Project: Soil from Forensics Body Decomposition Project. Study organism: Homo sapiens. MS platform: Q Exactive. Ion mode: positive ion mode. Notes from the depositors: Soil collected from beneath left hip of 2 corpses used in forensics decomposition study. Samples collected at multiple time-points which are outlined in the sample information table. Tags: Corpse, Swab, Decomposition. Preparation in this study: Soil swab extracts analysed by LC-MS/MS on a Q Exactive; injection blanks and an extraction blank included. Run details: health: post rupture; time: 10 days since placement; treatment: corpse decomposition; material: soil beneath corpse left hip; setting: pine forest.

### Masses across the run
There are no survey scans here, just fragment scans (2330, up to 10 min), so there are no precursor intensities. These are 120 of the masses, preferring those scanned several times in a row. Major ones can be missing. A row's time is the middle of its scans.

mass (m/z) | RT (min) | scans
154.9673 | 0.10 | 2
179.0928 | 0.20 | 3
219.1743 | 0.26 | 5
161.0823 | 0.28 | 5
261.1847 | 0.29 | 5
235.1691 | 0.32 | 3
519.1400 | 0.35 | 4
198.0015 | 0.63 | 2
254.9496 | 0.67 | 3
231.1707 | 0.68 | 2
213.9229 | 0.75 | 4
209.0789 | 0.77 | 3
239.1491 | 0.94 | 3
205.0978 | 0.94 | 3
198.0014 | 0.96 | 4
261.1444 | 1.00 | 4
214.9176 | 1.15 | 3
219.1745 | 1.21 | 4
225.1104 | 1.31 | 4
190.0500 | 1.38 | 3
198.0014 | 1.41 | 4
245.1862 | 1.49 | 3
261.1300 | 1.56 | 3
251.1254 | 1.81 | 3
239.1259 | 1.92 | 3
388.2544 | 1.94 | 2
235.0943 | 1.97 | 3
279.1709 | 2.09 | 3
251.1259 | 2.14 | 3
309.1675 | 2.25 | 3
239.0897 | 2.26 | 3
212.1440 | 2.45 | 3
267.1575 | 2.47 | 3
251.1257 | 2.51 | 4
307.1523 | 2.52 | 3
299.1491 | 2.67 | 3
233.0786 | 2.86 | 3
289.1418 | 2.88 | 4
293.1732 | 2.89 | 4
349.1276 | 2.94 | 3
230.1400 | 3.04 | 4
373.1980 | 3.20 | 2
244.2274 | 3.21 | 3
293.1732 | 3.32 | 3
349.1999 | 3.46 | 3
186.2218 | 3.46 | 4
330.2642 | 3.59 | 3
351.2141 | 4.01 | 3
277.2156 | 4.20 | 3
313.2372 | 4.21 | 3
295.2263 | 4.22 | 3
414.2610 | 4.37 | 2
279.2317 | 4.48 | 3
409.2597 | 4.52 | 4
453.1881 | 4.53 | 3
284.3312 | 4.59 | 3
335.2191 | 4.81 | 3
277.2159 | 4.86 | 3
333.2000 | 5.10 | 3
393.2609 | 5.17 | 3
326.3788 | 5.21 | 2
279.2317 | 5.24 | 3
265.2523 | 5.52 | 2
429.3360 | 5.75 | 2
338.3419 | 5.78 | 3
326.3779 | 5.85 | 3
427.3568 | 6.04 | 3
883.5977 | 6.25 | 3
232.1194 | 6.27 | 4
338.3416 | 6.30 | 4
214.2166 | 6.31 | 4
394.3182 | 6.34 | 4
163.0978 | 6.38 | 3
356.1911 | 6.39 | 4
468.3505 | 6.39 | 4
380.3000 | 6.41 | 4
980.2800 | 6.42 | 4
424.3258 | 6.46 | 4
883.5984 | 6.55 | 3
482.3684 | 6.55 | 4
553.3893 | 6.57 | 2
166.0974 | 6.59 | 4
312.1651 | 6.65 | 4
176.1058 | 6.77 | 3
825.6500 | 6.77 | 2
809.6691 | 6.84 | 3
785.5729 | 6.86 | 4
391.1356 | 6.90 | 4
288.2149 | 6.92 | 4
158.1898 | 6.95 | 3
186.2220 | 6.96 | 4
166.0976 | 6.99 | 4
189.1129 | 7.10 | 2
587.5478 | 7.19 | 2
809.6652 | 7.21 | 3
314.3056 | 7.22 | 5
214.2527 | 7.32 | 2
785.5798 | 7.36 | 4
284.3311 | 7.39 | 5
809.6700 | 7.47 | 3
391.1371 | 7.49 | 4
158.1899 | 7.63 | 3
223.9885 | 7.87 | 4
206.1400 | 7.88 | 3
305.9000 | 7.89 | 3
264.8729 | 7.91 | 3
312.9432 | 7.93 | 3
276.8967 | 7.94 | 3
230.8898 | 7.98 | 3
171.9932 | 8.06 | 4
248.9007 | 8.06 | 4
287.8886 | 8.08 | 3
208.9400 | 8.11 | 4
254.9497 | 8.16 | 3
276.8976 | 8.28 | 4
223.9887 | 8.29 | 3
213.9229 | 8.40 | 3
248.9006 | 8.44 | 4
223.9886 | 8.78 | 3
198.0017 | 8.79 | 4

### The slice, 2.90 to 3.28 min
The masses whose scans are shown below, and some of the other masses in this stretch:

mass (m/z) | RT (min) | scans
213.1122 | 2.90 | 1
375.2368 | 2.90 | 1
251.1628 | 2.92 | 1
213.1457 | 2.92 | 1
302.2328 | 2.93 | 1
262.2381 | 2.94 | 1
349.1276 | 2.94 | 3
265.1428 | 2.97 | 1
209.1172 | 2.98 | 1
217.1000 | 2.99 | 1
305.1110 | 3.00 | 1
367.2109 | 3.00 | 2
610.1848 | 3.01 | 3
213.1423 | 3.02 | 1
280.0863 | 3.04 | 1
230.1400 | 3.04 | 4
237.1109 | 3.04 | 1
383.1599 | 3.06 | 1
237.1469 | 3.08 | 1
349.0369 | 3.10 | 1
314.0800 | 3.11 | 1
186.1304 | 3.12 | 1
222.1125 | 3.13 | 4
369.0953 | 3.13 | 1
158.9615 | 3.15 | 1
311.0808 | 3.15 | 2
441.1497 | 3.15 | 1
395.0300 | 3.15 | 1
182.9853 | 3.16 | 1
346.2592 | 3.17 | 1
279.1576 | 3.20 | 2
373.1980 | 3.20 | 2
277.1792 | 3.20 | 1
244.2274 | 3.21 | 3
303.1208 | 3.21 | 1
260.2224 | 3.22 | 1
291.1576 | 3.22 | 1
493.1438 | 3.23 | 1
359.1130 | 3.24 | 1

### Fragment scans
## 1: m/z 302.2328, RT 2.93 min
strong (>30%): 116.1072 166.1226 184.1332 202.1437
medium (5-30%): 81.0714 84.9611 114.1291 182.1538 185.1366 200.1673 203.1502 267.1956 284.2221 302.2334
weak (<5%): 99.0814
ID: Composition C16H32NO4+; not identified further. Estimated probability 0.99.
Peak formulas, by exact mass: 302.2334 = precursor; 284.2221 = C16H30NO3+; 267.1956 = C16H27O3+; 202.1437 = C10H20NO3+; 184.1332 = C10H18NO2+; 182.1538 = C11H20NO+; 166.1226 = C10H16NO+; 116.1072 = C6H14NO+; 99.0814 = C6H11O+

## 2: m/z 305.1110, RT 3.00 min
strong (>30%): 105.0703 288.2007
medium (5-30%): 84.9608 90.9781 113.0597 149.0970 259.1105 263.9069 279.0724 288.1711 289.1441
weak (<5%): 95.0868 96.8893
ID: By mass alone: 149.0970 C10H13O+, 105.0703 C8H9+.

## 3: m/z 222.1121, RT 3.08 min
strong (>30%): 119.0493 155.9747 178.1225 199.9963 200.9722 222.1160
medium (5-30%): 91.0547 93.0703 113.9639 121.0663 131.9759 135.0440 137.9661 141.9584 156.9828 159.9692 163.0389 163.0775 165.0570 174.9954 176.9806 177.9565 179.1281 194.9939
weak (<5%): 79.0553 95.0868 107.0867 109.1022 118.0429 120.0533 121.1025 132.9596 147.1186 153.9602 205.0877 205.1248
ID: Precursor loses CO2 to 178.1225, C3H9N to 163.0389, C5H7NO3 to 93.0703. By mass alone: 109.1022 C8H13+, 93.0703 C7H9+, 91.0547 C7H7+, 79.0553 C6H7+.

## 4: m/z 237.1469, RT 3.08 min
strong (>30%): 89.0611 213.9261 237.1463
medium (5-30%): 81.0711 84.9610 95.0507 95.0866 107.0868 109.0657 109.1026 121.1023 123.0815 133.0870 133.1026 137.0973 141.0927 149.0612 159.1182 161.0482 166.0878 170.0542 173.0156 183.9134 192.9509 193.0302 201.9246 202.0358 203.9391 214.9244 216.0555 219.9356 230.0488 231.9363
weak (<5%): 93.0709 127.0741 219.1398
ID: By mass alone: 133.0870 C6H13O3+, 95.0866 C7H11+, 81.0711 C6H9+.

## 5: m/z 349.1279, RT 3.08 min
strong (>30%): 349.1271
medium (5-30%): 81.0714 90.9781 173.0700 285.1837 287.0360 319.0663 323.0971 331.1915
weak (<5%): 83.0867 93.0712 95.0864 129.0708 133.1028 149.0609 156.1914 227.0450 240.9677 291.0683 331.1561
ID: By mass alone: 129.0708 C10H9+, 95.0864 C7H11+, 83.0867 C6H11+.

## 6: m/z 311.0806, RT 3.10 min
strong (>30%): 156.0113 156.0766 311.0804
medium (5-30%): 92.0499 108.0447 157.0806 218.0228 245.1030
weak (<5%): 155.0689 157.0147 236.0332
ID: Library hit: Sulfadimethoxine; C12H14N4O4S; [M+H]+; COc1cc(NS(=O)(=O)c2ccc(N)cc2)nc(OC)n1. Alternative with the same formula: Sulfadoxine (COc1ncnc(NS(=O)(=O)c2ccc(N)cc2)c1OC). Class: Benzene and substituted derivatives.
Peak formulas, by exact mass: 311.0804 = precursor; 245.1030 = C12H13N4O2+; 218.0228 = C6H8N3O4S+; 156.0766 = C6H10N3O2+; 156.0113 = C6H6NO2S+; 108.0447 = C6H6NO+; 92.0499 = C6H6N+

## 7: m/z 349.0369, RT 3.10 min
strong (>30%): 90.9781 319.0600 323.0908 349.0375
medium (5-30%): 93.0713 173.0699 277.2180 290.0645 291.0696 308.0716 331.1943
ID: Appears at about the same time as scan 6, and the two masses fit one molecule, C12H14N4O4S, as [M+H]+ there and [M+K]+ here. So this ion is probably C12H14KN4O4S+.

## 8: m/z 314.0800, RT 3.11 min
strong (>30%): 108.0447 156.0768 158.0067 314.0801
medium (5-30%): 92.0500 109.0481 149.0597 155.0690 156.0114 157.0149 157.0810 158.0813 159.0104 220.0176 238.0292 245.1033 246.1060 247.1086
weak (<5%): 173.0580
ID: Candidate ion formulas, none certain: C12H16N3O5S+, score 0.37. By mass alone: 92.0500 C6H6N+.

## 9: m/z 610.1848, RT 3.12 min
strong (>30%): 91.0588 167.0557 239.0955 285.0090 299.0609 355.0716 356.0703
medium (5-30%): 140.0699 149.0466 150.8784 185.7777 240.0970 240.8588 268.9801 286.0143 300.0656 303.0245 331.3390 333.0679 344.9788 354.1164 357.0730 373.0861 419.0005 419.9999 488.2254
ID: Reads as siloxane background ion. Estimated probability 0.95.

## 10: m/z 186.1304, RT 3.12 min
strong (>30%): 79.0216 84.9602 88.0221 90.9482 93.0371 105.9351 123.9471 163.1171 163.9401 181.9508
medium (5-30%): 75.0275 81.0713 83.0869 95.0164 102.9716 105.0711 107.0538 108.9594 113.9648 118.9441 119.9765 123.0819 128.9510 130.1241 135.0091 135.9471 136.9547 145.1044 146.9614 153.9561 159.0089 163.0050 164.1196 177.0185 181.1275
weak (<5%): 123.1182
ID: Best ion formula, uncertain: C10H20NS+. Much of the strong signal is not assigned to this ion.

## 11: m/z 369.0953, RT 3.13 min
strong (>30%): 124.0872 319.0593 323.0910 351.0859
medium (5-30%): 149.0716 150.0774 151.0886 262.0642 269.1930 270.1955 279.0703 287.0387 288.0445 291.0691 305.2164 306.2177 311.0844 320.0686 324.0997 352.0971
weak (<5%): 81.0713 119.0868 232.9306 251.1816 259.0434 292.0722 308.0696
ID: Precursor loses H2O to 351.0859, CH2O2 to 323.0910.

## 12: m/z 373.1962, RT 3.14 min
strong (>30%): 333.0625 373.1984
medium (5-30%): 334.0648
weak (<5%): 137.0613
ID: Best ion formula, uncertain: C20H30NaO5+. This ion alone may not settle the call. Much of the strong signal is not assigned to this ion.

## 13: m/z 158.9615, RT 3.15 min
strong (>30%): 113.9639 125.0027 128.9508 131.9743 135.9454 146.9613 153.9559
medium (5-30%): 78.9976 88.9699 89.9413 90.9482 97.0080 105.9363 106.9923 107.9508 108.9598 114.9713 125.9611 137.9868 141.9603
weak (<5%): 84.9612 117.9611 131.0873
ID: Reads as salt cluster ion. Estimated probability 0.80.

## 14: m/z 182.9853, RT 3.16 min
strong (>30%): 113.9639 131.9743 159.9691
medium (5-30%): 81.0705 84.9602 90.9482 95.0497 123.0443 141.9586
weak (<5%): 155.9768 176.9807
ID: Reads as inorganic or metal-containing ion. Estimated probability 0.80.

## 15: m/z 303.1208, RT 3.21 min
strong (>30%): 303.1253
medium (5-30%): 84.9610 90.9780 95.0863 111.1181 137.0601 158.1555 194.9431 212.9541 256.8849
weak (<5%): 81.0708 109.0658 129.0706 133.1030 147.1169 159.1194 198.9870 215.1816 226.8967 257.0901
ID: By mass alone: 147.1169 C11H15+, 129.0706 C10H9+, 109.0658 C7H9O+, 95.0863 C7H11+, 81.0708 C6H9+.

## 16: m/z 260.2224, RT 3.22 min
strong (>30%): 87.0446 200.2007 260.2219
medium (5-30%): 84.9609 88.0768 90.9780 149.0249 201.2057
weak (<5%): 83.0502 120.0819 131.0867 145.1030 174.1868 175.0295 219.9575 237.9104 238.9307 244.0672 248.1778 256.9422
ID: Candidate ion formulas, none certain: C14H30NO3+, score 0.45. Precursor loses C2H4O2 to 200.2007. By mass alone: 88.0768 C4H10NO+, 87.0446 C4H7O2+.

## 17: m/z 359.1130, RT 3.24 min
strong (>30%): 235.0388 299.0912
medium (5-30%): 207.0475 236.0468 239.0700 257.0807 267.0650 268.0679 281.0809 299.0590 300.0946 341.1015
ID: C19H19O7+; most likely C19H18O7 as [M+H]+. No structure assigned. Estimated probability 0.71.
Peak formulas, by exact mass: 341.1015 = C19H17O6+; 299.0912 = C17H15O5+; 281.0809 = C17H13O4+; 267.0650 = C16H11O4+; 257.0807 = C15H13O4+; 239.0700 = C15H11O3+

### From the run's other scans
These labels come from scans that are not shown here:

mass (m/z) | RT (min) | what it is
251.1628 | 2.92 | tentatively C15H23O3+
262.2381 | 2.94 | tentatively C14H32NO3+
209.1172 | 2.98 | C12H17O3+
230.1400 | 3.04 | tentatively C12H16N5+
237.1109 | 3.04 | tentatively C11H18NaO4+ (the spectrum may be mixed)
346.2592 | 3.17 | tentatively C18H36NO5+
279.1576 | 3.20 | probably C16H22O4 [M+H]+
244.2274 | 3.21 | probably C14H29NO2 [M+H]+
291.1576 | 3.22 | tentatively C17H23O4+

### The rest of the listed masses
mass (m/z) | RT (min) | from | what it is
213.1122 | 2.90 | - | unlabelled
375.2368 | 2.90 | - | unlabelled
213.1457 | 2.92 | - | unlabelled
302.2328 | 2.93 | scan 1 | C16H32NO4+
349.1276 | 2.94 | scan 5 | unlabelled
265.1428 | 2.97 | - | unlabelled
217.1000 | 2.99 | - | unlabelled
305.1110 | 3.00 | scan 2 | unlabelled
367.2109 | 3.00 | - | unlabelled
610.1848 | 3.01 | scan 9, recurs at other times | probably a siloxane background ion (perhaps background, or a peak's tail)
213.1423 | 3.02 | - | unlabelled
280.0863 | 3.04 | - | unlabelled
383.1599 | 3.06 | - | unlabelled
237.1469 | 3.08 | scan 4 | unlabelled
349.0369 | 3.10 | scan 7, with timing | probably [M+K]+ of the molecule that gives 311.0808 (putatively Sulfadimethoxine or an isomer), often an added standard
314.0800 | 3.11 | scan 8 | unlabelled
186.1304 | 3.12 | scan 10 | tentatively C10H20NS+ (the spectrum may be mixed)
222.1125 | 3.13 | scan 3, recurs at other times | unlabelled (perhaps background, or a peak's tail)
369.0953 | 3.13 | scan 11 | unlabelled
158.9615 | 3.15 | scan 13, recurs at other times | probably a salt cluster ion (perhaps background, or a peak's tail)
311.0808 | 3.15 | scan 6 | putatively Sulfadimethoxine or an isomer, C12H14N4O4S [M+H]+, often an added standard
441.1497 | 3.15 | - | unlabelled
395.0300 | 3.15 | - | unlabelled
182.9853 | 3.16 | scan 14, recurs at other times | probably an inorganic or metal-containing ion (perhaps background, or a peak's tail)
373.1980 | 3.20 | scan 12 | tentatively C20H30NaO5+ (the spectrum may be mixed)
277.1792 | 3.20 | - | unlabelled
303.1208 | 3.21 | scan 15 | unlabelled
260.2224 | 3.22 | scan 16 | unlabelled
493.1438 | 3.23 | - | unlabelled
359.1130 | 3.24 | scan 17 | probably C19H18O7 [M+H]+

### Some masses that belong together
- At 3.15 min, 2 masses probably come from one molecule, putatively Sulfadimethoxine or an isomer (C12H14N4O4S), often an added standard: 311.0808 [M+H]+ and 349.0369 [M+K]+.